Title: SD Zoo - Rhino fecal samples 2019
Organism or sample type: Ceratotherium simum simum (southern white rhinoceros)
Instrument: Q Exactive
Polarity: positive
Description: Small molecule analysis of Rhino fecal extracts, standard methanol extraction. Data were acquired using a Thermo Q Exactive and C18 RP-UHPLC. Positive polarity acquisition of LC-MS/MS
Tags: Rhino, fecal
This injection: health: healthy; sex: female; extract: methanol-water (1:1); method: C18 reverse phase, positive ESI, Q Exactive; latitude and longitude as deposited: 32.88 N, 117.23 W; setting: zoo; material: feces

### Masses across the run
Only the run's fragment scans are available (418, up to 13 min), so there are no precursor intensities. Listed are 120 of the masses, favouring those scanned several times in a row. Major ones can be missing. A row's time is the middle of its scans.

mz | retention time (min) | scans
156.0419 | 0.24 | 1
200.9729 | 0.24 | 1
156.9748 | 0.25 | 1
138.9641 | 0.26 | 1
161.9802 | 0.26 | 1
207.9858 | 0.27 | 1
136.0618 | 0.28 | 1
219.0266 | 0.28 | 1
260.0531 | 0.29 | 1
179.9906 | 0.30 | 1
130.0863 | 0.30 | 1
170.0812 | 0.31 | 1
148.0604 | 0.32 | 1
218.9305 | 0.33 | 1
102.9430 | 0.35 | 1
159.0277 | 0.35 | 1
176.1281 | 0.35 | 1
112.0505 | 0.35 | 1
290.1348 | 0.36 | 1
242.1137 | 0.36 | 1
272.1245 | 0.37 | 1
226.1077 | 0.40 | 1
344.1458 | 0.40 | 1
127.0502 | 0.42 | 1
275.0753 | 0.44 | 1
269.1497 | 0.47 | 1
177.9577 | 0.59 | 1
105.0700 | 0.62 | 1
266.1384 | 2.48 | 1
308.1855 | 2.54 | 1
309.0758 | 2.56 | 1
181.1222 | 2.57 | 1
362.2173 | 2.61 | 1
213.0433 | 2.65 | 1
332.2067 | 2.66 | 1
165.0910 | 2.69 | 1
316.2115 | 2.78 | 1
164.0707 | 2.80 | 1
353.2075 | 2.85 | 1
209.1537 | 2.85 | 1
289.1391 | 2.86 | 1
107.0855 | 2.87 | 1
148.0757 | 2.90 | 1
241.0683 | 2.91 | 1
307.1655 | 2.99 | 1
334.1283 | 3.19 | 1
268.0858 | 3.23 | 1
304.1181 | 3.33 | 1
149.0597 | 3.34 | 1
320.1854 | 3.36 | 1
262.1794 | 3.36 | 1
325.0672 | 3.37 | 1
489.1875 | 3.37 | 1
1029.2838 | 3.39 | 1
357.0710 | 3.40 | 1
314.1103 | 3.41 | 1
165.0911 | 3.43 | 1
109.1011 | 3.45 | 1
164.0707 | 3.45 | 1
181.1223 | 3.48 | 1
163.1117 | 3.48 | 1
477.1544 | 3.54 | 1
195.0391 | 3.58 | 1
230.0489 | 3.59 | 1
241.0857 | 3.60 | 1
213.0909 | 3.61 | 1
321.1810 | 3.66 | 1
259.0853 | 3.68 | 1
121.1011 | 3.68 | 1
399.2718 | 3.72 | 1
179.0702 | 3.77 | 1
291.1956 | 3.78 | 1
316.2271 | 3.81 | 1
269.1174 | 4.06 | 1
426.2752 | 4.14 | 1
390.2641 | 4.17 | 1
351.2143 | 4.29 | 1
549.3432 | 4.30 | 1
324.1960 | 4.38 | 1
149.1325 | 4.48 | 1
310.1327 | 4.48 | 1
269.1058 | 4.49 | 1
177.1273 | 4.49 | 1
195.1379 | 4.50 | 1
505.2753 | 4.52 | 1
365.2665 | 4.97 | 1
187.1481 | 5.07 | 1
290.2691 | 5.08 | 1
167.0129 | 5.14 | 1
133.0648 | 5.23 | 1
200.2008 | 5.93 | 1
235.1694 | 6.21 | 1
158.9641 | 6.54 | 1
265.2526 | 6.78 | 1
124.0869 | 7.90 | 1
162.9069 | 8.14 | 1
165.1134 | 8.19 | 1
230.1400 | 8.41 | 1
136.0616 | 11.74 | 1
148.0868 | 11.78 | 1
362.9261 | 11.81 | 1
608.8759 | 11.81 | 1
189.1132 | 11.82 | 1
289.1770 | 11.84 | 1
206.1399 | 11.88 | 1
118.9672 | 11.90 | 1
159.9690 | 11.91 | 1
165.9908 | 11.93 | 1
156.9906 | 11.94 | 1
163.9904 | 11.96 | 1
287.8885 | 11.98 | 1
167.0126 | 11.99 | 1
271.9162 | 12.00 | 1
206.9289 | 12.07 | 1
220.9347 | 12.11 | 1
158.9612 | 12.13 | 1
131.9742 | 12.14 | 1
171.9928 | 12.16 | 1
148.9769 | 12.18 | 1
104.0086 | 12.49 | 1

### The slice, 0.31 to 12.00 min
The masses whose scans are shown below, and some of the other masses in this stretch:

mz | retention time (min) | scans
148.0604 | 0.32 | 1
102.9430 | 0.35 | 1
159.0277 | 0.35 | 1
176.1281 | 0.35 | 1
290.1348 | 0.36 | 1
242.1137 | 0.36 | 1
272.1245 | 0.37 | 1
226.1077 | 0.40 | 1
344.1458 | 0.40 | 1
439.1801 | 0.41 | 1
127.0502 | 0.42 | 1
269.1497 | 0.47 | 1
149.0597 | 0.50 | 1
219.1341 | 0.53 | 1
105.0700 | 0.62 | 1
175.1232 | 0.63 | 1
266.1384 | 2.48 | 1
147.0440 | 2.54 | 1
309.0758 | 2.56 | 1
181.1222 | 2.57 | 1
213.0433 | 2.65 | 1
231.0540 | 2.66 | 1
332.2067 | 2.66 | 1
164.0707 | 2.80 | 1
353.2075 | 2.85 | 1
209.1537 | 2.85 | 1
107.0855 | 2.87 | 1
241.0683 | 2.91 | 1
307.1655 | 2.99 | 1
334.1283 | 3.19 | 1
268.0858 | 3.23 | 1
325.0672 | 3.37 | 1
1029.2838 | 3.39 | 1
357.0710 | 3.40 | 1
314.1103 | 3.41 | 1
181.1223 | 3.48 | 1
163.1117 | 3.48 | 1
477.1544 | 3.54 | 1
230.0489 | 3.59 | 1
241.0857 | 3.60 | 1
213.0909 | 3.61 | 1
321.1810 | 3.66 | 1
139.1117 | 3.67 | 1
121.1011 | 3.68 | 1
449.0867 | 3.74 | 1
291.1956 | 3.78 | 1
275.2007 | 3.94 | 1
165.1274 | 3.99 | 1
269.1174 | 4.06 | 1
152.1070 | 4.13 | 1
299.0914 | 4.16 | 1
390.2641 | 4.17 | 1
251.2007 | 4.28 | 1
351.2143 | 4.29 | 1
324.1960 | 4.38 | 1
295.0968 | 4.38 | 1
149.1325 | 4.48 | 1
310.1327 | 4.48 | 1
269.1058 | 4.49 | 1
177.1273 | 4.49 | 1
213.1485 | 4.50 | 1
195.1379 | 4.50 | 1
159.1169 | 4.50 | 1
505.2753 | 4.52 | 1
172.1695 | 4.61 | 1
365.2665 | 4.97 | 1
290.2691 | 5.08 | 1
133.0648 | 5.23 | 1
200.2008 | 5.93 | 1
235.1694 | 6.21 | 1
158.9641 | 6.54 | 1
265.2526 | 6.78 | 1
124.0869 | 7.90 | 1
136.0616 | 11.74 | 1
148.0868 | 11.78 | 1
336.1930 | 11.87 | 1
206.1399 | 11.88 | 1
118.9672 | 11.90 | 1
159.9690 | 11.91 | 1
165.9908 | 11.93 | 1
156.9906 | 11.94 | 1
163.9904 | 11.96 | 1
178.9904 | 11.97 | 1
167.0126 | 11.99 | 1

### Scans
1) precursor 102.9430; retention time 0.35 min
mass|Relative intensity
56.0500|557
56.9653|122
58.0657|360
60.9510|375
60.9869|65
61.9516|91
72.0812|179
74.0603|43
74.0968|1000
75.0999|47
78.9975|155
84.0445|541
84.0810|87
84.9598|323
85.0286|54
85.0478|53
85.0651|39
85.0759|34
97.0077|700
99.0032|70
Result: Unassigned.

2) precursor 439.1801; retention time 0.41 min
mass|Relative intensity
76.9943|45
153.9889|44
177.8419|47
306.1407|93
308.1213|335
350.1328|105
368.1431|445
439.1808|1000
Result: Ion formula probably C23H27N4O3S+. (p = 0.53).
Peak formulas, by exact mass:
- m/z 306.1407 C16H22N2O2S+•
- m/z 308.1213 C18H18N3S+
- m/z 350.1328 C20H20N3OS+ (loss of C3H7NO2)
- m/z 368.1431 C20H22N3O2S+ (loss of C3H5NO)
- m/z 439.1808 C23H27N4O3S+ (precursor)
Ranked candidates for C23H26N4O3S [M+H]+:
- CNCC(=O)NC1CCN2C(=O)c3cc(-c4ccc(SC)cc4)ccc3NC(=O)C2C1, p=0.30
- something else, p=0.70

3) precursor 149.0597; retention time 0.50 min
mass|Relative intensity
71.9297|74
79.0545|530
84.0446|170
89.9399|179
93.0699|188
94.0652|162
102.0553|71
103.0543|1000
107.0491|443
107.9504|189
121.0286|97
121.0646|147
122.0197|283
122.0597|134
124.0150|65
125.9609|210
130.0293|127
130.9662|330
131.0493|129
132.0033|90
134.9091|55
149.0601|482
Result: Likely formula C9H8O2 ([M+H]+, ion C9H9O2+). (p = 0.85).
Peak formulas, by exact mass:
- m/z 79.0545 C6H7+ (loss of C3H2O2)
- m/z 93.0699 C7H9+ (loss of C2O2)
- m/z 103.0543 C8H7+ (loss of CH2O2)
- m/z 107.0491 C7H7O+ (loss of C2H2O)
- m/z 121.0286 C7H5O2+ (loss of C2H4)
- m/z 121.0646 C8H9O+ (loss of CO)
- m/z 131.0493 C9H7O+ (loss of H2O)
- m/z 149.0601 C9H9O2+ (precursor)

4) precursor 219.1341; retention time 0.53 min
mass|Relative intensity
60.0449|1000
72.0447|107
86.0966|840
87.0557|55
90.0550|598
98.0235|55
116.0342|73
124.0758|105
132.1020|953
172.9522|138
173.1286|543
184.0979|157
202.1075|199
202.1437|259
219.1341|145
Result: [M+H]+ of C9H18N2O4; a weak lead is Serylleucine, CC(C)CC(NC(=O)C(N)CO)C(=O)O or something close to it. (p = 0.63).
Peak formulas, by exact mass:
- m/z 60.0449 C2H6NO+
- m/z 72.0447 C3H6NO+
- m/z 86.0966 C5H12N+
- m/z 87.0557 C3H7N2O+
- m/z 90.0550 C3H8NO2+
- m/z 98.0235 C4H4NO2+
- m/z 116.0342 C4H6NO3+
- m/z 124.0758 C7H10NO+
- m/z 132.1020 C6H14NO2+ (loss of C3H5NO2)
- m/z 173.1286 C8H17N2O2+ (loss of CH2O2)
- m/z 184.0979 C9H14NO3+ (loss of H2O + NH3)
- m/z 202.1075 C9H16NO4+ (loss of NH3)
- m/z 219.1341 C9H19N2O4+ (precursor)
Ranked candidates for C9H18N2O4 [M+H]+:
- Serylleucine, CC(C)CC(NC(=O)C(N)CO)C(=O)O, p=0.20
- Ser-Ile, CCC(C)C(NC(=O)C(N)CO)C(=O)O, p=0.19
- something else, p=0.61

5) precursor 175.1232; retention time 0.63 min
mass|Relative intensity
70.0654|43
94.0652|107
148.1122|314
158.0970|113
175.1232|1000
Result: Likely formula C11H14N2 ([M+H]+, ion C11H15N2+). (p = 0.86).
Peak formulas, by exact mass:
- m/z 70.0654 C4H8N+
- m/z 94.0652 C6H8N+ (loss of C5H7N)
- m/z 148.1122 C10H14N+ (loss of HCN)
- m/z 158.0970 C11H12N+ (loss of NH3)
- m/z 175.1232 C11H15N2+ (precursor)

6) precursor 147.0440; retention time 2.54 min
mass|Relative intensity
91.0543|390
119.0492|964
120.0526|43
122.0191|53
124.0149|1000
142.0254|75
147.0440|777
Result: Composition C9H7O2+; not identified further. (p = 0.98).
Peak formulas, by exact mass:
- m/z 91.0543 C7H7+ (loss of C2O2)
- m/z 119.0492 C8H7O+ (loss of CO)
- m/z 147.0440 C9H7O2+ (precursor)

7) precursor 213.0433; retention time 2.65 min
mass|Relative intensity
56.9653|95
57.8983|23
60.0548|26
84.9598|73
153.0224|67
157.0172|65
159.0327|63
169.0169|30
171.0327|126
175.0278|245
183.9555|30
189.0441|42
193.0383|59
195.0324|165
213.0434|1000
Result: Reads as calcium adduct ion (CaC8H13O4+). (p = 0.94)

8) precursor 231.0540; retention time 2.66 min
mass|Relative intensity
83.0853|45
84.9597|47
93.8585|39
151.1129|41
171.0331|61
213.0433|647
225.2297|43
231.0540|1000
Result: Likely metal adduct ion. A better scan would help confirm this. (p = 0.93)

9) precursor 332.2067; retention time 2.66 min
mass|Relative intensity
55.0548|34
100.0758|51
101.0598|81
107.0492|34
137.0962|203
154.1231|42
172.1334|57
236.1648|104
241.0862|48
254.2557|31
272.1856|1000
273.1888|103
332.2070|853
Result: Likely formula C16H29NO6 ([M+H]+, ion C16H30NO6+). (p = 0.78).
Peak formulas, by exact mass:
- m/z 100.0758 C5H10NO+
- m/z 101.0598 C5H9O2+
- m/z 137.0962 C9H13O+
- m/z 154.1231 C9H16NO+
- m/z 172.1334 C9H18NO2+
- m/z 236.1648 C14H22NO2+
- m/z 272.1856 C14H26NO4+ (loss of C2H4O2)
- m/z 332.2070 C16H30NO6+ (precursor)

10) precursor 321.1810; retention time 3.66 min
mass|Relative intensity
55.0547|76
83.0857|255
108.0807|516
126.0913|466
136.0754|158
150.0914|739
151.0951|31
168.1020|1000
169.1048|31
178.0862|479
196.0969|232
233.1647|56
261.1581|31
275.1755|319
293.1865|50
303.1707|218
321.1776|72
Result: Likely formula C17H24N2O4 ([M+H]+, ion C17H25N2O4+). (p = 0.92).
Peak formulas, by exact mass:
- m/z 55.0547 C4H7+
- m/z 83.0857 C6H11+
- m/z 108.0807 C7H10N+
- m/z 126.0913 C7H12NO+
- m/z 136.0754 C8H10NO+
- m/z 150.0914 C9H12NO+
- m/z 168.1020 C9H14NO2+
- m/z 178.0862 C10H12NO2+
- m/z 196.0969 C10H14NO3+
- m/z 233.1647 C14H21N2O+ (loss of C3H4O3)
- m/z 275.1755 C16H23N2O2+ (loss of CH2O2)
- m/z 293.1865 C16H25N2O3+ (loss of CO)
- m/z 303.1707 C17H23N2O3+ (loss of H2O)
- m/z 321.1776 C17H25N2O4+ (precursor)

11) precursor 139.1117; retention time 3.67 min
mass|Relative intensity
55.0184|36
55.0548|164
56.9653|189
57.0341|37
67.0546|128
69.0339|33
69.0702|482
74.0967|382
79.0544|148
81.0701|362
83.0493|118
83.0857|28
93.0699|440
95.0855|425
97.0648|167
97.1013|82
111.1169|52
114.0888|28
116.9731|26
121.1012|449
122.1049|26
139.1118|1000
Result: Composition C9H15O+; not identified further. (p = 1.00).
Peak formulas, by exact mass:
- m/z 55.0184 C3H3O+ (loss of C6H12)
- m/z 55.0548 C4H7+ (loss of C5H8O)
- m/z 57.0341 C3H5O+ (loss of C6H10)
- m/z 67.0546 C5H7+ (loss of C4H8O)
- m/z 69.0339 C4H5O+ (loss of C5H10)
- m/z 69.0702 C5H9+ (loss of C4H6O)
- m/z 79.0544 C6H7+ (loss of C3H8O)
- m/z 81.0701 C6H9+ (loss of C3H6O)
- m/z 83.0493 C5H7O+ (loss of C4H8)
- m/z 83.0857 C6H11+ (loss of C3H4O)
- m/z 93.0699 C7H9+ (loss of C2H6O)
- m/z 95.0855 C7H11+ (loss of C2H4O)
- m/z 97.0648 C6H9O+ (loss of C3H6)
- m/z 97.1013 C7H13+ (loss of C2H2O)
- m/z 111.1169 C8H15+ (loss of CO)
- m/z 121.1012 C9H13+ (loss of H2O)
- m/z 139.1118 C9H15O+ (precursor)

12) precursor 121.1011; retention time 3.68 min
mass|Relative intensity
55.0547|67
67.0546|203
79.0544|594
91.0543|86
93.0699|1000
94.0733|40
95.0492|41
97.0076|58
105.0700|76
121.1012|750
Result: Composition C9H13+; not identified further. May be an in-source fragment. (p = 1.00).
Peak formulas, by exact mass:
- m/z 55.0547 C4H7+ (loss of C5H6)
- m/z 67.0546 C5H7+ (loss of C4H6)
- m/z 79.0544 C6H7+ (loss of C3H6)
- m/z 91.0543 C7H7+ (loss of C2H6)
- m/z 93.0699 C7H9+ (loss of C2H4)
- m/z 105.0700 C8H9+ (loss of CH4)
- m/z 121.1012 C9H13+ (precursor)

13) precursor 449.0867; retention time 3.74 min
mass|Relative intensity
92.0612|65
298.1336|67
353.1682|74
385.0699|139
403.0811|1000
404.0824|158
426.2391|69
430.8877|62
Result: Likely formula C24H16O9 ([M+H]+, ion C24H17O9+). (p = 0.95).
Peak formulas, by exact mass:
- m/z 385.0699 C23H13O6+ (loss of CH2O2 + H2O)
- m/z 403.0811 C23H15O7+ (loss of CH2O2)
Ranked candidates for C24H16O9 [M+H]+:
- CC(C(=O)O)c1c(O)cc2c(c1C(=O)O)C1(OC(=O)c3ccccc31)c1ccc(O)cc1O2, p=0.04
- 11-O-Demethyl-6-deoxypradinone I, Cc1cc2c(c(O)c1C(=O)O)-c1c(cc3c(c1O)C(=O)c1cc(O)cc(O)c1C3=O)CC2O, p=0.04
- CC(C(=O)O)c1ccc2c(c1C(=O)O)C(=O)OC21c2ccc(O)cc2Oc2cc(O)ccc21, p=0.04
- something else, p=0.88

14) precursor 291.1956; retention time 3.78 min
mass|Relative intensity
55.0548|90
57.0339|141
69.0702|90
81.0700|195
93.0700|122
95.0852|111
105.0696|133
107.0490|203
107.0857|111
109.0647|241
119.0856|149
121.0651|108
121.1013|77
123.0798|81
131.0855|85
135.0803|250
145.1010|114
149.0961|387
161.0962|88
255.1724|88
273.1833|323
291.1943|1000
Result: Composition C18H27O3+; not identified further. (p = 1.00).
Peak formulas, by exact mass:
- m/z 55.0548 C4H7+
- m/z 57.0339 C3H5O+
- m/z 69.0702 C5H9+
- m/z 81.0700 C6H9+
- m/z 93.0700 C7H9+
- m/z 95.0852 C7H11+
- m/z 105.0696 C8H9+
- m/z 107.0490 C7H7O+
- m/z 107.0857 C8H11+
- m/z 109.0647 C7H9O+
- m/z 119.0856 C9H11+
- m/z 121.0651 C8H9O+
- m/z 121.1013 C9H13+
- m/z 123.0798 C8H11O+
- m/z 131.0855 C10H11+
- m/z 135.0803 C9H11O+
- m/z 145.1010 C11H13+
- m/z 149.0961 C10H13O+
- m/z 161.0962 C11H13O+
- m/z 291.1943 C18H27O3+ (precursor)

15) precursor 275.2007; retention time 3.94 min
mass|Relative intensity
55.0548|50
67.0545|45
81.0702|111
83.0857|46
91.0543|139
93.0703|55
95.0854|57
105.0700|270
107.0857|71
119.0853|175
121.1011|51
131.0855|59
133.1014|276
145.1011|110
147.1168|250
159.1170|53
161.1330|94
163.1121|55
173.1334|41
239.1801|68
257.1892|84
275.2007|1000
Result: Composition C18H27O2+; not identified further. (p = 1.00).
Peak formulas, by exact mass:
- m/z 55.0548 C4H7+
- m/z 67.0545 C5H7+
- m/z 81.0702 C6H9+
- m/z 83.0857 C6H11+
- m/z 91.0543 C7H7+
- m/z 93.0703 C7H9+
- m/z 95.0854 C7H11+
- m/z 105.0700 C8H9+
- m/z 107.0857 C8H11+
- m/z 119.0853 C9H11+
- m/z 121.1011 C9H13+
- m/z 131.0855 C10H11+
- m/z 133.1014 C10H13+
- m/z 145.1011 C11H13+
- m/z 147.1168 C11H15+
- m/z 159.1170 C12H15+
- m/z 161.1330 C12H17+
- m/z 163.1121 C11H15O+
- m/z 173.1334 C13H17+
- m/z 239.1801 C18H23+ (loss of 2 H2O)
- m/z 257.1892 C18H25O+ (loss of H2O)
- m/z 275.2007 C18H27O2+ (precursor)

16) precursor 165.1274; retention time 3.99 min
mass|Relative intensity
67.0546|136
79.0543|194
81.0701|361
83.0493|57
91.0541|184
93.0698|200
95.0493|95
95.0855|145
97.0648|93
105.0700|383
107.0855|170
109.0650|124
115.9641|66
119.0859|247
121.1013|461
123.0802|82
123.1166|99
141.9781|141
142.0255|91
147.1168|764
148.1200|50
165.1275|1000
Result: Composition C11H17O+; not identified further. (p = 1.00).
Peak formulas, by exact mass:
- m/z 67.0546 C5H7+ (loss of C6H10O)
- m/z 79.0543 C6H7+ (loss of C5H10O)
- m/z 81.0701 C6H9+ (loss of C5H8O)
- m/z 83.0493 C5H7O+ (loss of C6H10)
- m/z 91.0541 C7H7+ (loss of C4H10O)
- m/z 93.0698 C7H9+ (loss of C4H8O)
- m/z 95.0493 C6H7O+ (loss of C5H10)
- m/z 95.0855 C7H11+ (loss of C4H6O)
- m/z 97.0648 C6H9O+ (loss of C5H8)
- m/z 105.0700 C8H9+ (loss of C3H8O)
- m/z 107.0855 C8H11+ (loss of C3H6O)
- m/z 109.0650 C7H9O+ (loss of C4H8)
- m/z 119.0859 C9H11+ (loss of C2H6O)
- m/z 121.1013 C9H13+ (loss of C2H4O)
- m/z 123.0802 C8H11O+ (loss of C3H6)
- m/z 123.1166 C9H15+ (loss of C2H2O)
- m/z 147.1168 C11H15+ (loss of H2O)
- m/z 165.1275 C11H17O+ (precursor)

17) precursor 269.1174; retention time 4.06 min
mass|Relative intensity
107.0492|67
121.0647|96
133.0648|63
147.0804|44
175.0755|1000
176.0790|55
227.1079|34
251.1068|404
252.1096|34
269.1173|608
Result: Composition C17H17O3+; not identified further. (p = 1.00).
Peak formulas, by exact mass:
- m/z 107.0492 C7H7O+
- m/z 121.0647 C8H9O+
- m/z 133.0648 C9H9O+
- m/z 147.0804 C10H11O+
- m/z 175.0755 C11H11O2+ (loss of C6H6O)
- m/z 251.1068 C17H15O2+ (loss of H2O)
- m/z 269.1173 C17H17O3+ (precursor)

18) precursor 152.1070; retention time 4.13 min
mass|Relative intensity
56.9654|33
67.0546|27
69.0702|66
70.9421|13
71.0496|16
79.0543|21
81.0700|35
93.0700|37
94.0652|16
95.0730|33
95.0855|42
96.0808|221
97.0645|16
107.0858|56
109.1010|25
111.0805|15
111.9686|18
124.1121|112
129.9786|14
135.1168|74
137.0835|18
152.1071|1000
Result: Composition C9H14NO+; not identified further. (p = 0.97).
Peak formulas, by exact mass:
- m/z 67.0546 C5H7+ (loss of C4H7NO)
- m/z 69.0702 C5H9+ (loss of C4H5NO)
- m/z 71.0496 C4H7O+ (loss of C5H7N)
- m/z 79.0543 C6H7+ (loss of C3H7NO)
- m/z 81.0700 C6H9+ (loss of C3H5NO)
- m/z 93.0700 C7H9+ (loss of C2H5NO)
- m/z 94.0652 C6H8N+ (loss of C3H6O)
- m/z 95.0855 C7H11+ (loss of C2H3NO)
- m/z 96.0808 C6H10N+ (loss of C3H4O)
- m/z 97.0645 C6H9O+ (loss of C3H5N)
- m/z 107.0858 C8H11+ (loss of CH3NO)
- m/z 109.1010 C8H13+ (loss of HNCO)
- m/z 111.0805 C7H11O+ (loss of C2H3N)
- m/z 124.1121 C8H14N+ (loss of CO)
- m/z 152.1071 C9H14NO+ (precursor)

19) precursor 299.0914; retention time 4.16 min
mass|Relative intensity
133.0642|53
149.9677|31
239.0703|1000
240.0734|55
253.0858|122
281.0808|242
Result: Composition C17H15O5+; not identified further. (p = 1.00).
Peak formulas, by exact mass:
- m/z 133.0642 C9H9O+
- m/z 239.0703 C15H11O3+ (loss of C2H4O2)
- m/z 253.0858 C16H13O3+ (loss of CH2O2)
- m/z 281.0808 C17H13O4+ (loss of H2O)

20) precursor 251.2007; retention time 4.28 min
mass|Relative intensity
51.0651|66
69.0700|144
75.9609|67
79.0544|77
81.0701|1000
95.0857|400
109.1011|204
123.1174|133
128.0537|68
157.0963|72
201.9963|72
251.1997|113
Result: Composition C16H27O2+; not identified further. (p = 1.00).
Peak formulas, by exact mass:
- m/z 69.0700 C5H9+
- m/z 79.0544 C6H7+
- m/z 81.0701 C6H9+
- m/z 95.0857 C7H11+
- m/z 109.1011 C8H13+
- m/z 123.1174 C9H15+
- m/z 251.1997 C16H27O2+ (precursor)

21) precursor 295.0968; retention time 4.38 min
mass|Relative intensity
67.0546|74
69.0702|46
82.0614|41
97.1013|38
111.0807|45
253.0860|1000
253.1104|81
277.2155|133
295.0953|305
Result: Ion formula probably C18H15O4+. (p = 0.68).
Peak formulas, by exact mass:
- m/z 67.0546 C5H7+
- m/z 253.0860 C16H13O3+ (loss of C2H2O)
- m/z 295.0953 C18H15O4+ (precursor)
Ranked candidates for C18H14O4 [M+H]+:
- 7-Acetoxy-2-methylisoflavone, CC(=O)Oc1ccc2c(=O)c(-c3ccccc3)c(C)oc2c1, p=0.12
- something else, p=0.88

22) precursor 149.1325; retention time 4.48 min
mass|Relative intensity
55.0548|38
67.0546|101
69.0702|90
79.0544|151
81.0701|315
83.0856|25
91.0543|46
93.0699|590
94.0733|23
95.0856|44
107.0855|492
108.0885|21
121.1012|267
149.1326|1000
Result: Composition C11H17+; not identified further. (p = 1.00).
Peak formulas, by exact mass:
- m/z 55.0548 C4H7+ (loss of C7H10)
- m/z 67.0546 C5H7+ (loss of C6H10)
- m/z 69.0702 C5H9+ (loss of C6H8)
- m/z 79.0544 C6H7+ (loss of C5H10)
- m/z 81.0701 C6H9+ (loss of C5H8)
- m/z 83.0856 C6H11+ (loss of C5H6)
- m/z 91.0543 C7H7+ (loss of C4H10)
- m/z 93.0699 C7H9+ (loss of C4H8)
- m/z 95.0856 C7H11+ (loss of C4H6)
- m/z 107.0855 C8H11+ (loss of C3H6)
- m/z 121.1012 C9H13+ (loss of C2H4)
- m/z 149.1326 C11H17+ (precursor)

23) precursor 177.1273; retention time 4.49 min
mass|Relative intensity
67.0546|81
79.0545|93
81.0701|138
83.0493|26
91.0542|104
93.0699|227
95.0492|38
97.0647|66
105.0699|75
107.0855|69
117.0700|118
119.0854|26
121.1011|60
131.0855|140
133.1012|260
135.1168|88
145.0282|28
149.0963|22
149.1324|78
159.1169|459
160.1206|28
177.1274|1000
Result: Composition C12H17O+; not identified further. (p = 1.00).
Peak formulas, by exact mass:
- m/z 67.0546 C5H7+
- m/z 79.0545 C6H7+ (loss of C6H10O)
- m/z 81.0701 C6H9+ (loss of C6H8O)
- m/z 83.0493 C5H7O+ (loss of C7H10)
- m/z 91.0542 C7H7+ (loss of C5H10O)
- m/z 93.0699 C7H9+ (loss of C5H8O)
- m/z 95.0492 C6H7O+ (loss of C6H10)
- m/z 97.0647 C6H9O+ (loss of C6H8)
- m/z 105.0699 C8H9+ (loss of C4H8O)
- m/z 107.0855 C8H11+ (loss of C4H6O)
- m/z 117.0700 C9H9+ (loss of C3H8O)
- m/z 119.0854 C9H11+ (loss of C3H6O)
- m/z 121.1011 C9H13+ (loss of C3H4O)
- m/z 131.0855 C10H11+ (loss of C2H6O)
- m/z 133.1012 C10H13+ (loss of C2H4O)
- m/z 135.1168 C10H15+ (loss of C2H2O)
- m/z 149.0963 C10H13O+ (loss of C2H4)
- m/z 149.1324 C11H17+ (loss of CO)
- m/z 159.1169 C12H15+ (loss of H2O)
- m/z 177.1274 C12H17O+ (precursor)

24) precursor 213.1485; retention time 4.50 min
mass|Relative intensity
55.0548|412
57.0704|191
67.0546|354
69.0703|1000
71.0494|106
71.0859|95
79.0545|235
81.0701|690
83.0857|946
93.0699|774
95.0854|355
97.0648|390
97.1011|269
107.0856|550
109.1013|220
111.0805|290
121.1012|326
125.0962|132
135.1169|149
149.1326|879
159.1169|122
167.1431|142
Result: Level 2: Dodecanedioic acid | C12H22O4 | [M+H-H2O]+ | C(CCCCCCCCC(=O)O)CC(=O)O Shorthand FA 12:1;O2. Chain isomers are possible.
Peak formulas, by exact mass:
- m/z 55.0548 C4H7+
- m/z 57.0704 C4H9+
- m/z 67.0546 C5H7+
- m/z 69.0703 C5H9+
- m/z 71.0494 C4H7O+
- m/z 71.0859 C5H11+
- m/z 79.0545 C6H7+
- m/z 81.0701 C6H9+
- m/z 83.0857 C6H11+
- m/z 93.0699 C7H9+
- m/z 95.0854 C7H11+
- m/z 97.0648 C6H9O+
- m/z 97.1011 C7H13+
- m/z 107.0856 C8H11+
- m/z 109.1013 C8H13+
- m/z 111.0805 C7H11O+
- m/z 121.1012 C9H13+ (loss of C3H8O3)
- m/z 125.0962 C8H13O+ (loss of C4H8O2)
- m/z 135.1169 C10H15+ (loss of C2H6O3)
- m/z 149.1326 C11H17+ (loss of CH2O2 + H2O)
- m/z 159.1169 C12H15+ (loss of 3 H2O)
- m/z 167.1431 C11H19O+ (loss of CH2O2)

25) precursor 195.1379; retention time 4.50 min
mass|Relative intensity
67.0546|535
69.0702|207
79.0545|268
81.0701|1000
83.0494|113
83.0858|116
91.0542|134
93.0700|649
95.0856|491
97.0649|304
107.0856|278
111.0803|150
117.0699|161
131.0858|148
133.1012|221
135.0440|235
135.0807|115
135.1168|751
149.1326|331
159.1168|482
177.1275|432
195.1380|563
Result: Appears at about the same time as scan 24, and together they fit one molecule, C12H22O4, as [M+H-H2O]+ there and [M+H-2H2O]+ here. So this ion is probably C12H19O2+.
Peak formulas, by exact mass:
- m/z 67.0546 C5H7+
- m/z 69.0702 C5H9+
- m/z 79.0545 C6H7+
- m/z 81.0701 C6H9+
- m/z 83.0494 C5H7O+
- m/z 83.0858 C6H11+
- m/z 91.0542 C7H7+
- m/z 93.0700 C7H9+
- m/z 95.0856 C7H11+
- m/z 97.0649 C6H9O+ (loss of C6H10O)
- m/z 107.0856 C8H11+ (loss of C4H8O2)
- m/z 111.0803 C7H11O+ (loss of C5H8O)
- m/z 117.0699 C9H9+
- m/z 131.0858 C10H11+
- m/z 133.1012 C10H13+ (loss of C2H6O2)
- m/z 135.0807 C9H11O+ (loss of C3H8O)
- m/z 135.1168 C10H15+ (loss of C2H4O2)
- m/z 149.1326 C11H17+ (loss of CH2O2)
- m/z 159.1168 C12H15+ (loss of 2 H2O)
- m/z 177.1275 C12H17O+ (loss of H2O)
- m/z 195.1380 C12H19O2+ (precursor)

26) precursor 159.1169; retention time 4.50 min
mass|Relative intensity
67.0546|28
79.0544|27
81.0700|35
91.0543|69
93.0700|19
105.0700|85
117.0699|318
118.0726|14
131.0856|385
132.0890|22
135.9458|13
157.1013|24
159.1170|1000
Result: Composition C12H15+; not identified further. (p = 1.00).
Peak formulas, by exact mass:
- m/z 67.0546 C5H7+ (loss of C7H8)
- m/z 79.0544 C6H7+ (loss of C6H8)
- m/z 81.0700 C6H9+ (loss of C6H6)
- m/z 91.0543 C7H7+ (loss of C5H8)
- m/z 93.0700 C7H9+ (loss of C5H6)
- m/z 105.0700 C8H9+ (loss of C4H6)
- m/z 117.0699 C9H9+ (loss of C3H6)
- m/z 131.0856 C10H11+ (loss of C2H4)
- m/z 159.1170 C12H15+ (precursor)

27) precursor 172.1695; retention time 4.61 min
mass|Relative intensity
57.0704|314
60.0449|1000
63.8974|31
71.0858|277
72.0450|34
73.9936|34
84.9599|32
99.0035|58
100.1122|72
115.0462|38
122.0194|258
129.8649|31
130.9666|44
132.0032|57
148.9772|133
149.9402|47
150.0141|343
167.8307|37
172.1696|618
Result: Likely formula C10H21NO ([M+H]+, ion C10H22NO+). (p = 0.98).
Peak formulas, by exact mass:
- m/z 57.0704 C4H9+
- m/z 60.0449 C2H6NO+
- m/z 71.0858 C5H11+
- m/z 100.1122 C6H14N+ (loss of C4H8O)
- m/z 172.1696 C10H22NO+ (precursor)
Ranked candidates for C10H21NO [M+H]+:
- N-octan-3-ylacetamide, CCCCCC(CC)NC(C)=O, p=0.10
- something else, p=0.90

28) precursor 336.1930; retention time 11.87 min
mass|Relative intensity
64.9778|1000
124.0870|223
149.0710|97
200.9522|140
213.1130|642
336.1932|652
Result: Ion formula probably C18H22N7+. Another ion of the same compound would help confirm this.

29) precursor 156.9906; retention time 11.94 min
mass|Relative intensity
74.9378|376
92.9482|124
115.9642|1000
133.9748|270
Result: Likely inorganic or metal-containing ion. (p = 0.80)

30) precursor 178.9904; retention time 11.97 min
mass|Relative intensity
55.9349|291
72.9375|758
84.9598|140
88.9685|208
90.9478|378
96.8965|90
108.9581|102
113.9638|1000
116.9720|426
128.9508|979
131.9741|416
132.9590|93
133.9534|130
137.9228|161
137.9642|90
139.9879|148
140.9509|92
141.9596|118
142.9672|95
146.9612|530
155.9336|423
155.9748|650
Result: Likely inorganic or metal-containing ion. (p = 0.80)

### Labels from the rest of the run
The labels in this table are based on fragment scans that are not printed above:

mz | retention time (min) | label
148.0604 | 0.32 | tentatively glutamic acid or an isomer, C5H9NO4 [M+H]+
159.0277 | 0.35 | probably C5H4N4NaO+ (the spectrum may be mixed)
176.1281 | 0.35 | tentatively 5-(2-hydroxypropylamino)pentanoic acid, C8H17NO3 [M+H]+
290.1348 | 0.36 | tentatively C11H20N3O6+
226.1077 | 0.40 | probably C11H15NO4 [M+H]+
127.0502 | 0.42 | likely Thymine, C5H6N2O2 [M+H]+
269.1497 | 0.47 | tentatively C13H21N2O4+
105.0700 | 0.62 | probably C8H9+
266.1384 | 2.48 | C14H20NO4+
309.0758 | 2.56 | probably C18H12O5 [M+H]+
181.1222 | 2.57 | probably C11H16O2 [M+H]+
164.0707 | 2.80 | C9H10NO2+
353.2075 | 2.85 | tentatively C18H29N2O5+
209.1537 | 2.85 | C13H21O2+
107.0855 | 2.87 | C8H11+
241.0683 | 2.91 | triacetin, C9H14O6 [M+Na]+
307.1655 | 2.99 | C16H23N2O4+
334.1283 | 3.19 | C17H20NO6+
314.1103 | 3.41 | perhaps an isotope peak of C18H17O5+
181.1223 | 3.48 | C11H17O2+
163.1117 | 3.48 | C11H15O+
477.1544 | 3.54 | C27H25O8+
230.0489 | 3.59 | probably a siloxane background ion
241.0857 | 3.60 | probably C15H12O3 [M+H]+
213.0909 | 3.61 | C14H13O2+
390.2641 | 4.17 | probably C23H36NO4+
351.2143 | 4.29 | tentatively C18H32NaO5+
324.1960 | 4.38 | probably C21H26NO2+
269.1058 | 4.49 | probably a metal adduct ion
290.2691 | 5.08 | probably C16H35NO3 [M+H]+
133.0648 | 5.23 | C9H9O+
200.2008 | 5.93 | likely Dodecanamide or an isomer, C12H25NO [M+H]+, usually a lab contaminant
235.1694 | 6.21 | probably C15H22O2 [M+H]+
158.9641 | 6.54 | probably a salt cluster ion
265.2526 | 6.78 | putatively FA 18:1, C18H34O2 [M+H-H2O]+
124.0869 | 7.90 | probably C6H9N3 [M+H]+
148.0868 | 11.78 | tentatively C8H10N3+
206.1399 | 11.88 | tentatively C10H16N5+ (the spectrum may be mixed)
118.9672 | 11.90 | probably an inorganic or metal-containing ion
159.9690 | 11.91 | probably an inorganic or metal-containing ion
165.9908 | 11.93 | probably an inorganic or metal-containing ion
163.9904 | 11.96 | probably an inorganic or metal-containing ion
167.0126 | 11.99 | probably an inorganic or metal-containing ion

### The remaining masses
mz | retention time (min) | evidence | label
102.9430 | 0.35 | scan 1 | unknown
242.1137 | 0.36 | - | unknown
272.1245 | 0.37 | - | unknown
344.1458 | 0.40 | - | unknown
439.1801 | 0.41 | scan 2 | tentatively C23H27N4O3S+
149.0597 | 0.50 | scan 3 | probably C9H8O2 [M+H]+
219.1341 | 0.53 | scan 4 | tentatively Serylleucine or an isomer, C9H18N2O4 [M+H]+
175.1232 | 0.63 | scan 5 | probably C11H14N2 [M+H]+
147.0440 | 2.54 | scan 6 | C9H7O2+
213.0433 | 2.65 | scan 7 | probably a calcium adduct ion
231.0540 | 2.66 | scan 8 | probably a metal adduct ion
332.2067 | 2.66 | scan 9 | probably C16H29NO6 [M+H]+
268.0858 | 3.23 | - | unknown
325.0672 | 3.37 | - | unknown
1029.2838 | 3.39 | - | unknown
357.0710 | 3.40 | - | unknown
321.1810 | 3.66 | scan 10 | probably C17H24N2O4 [M+H]+
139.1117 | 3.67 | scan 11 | C9H15O+
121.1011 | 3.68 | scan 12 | C9H13+
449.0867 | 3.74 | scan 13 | probably C24H16O9 [M+H]+
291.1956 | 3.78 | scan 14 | C18H27O3+
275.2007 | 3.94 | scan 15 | C18H27O2+
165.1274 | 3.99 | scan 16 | C11H17O+
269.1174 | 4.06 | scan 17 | C17H17O3+
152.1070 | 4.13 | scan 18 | C9H14NO+
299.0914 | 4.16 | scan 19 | C17H15O5+
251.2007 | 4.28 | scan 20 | C16H27O2+
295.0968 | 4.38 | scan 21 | tentatively C18H15O4+
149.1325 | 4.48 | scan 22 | C11H17+
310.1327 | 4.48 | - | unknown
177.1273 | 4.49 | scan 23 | C12H17O+
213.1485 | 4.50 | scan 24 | putatively Dodecanedioic acid or an isomer, C12H22O4 [M+H-H2O]+
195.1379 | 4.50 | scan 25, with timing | probably [M+H-2H2O]+ of the molecule that gives 213.1485 (putatively Dodecanedioic acid or an isomer)
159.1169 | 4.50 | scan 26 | C12H15+
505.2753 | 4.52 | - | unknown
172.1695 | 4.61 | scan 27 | probably C10H21NO [M+H]+
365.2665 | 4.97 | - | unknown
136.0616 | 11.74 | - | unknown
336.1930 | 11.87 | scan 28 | tentatively C18H22N7+
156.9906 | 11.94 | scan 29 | probably an inorganic or metal-containing ion
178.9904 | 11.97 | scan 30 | probably an inorganic or metal-containing ion

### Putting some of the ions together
- At 4.50 min, 2 masses probably come from one molecule, putatively Dodecanedioic acid or an isomer (C12H22O4): 213.1485 [M+H-H2O]+ and 195.1379 [M+H-2H2O]+.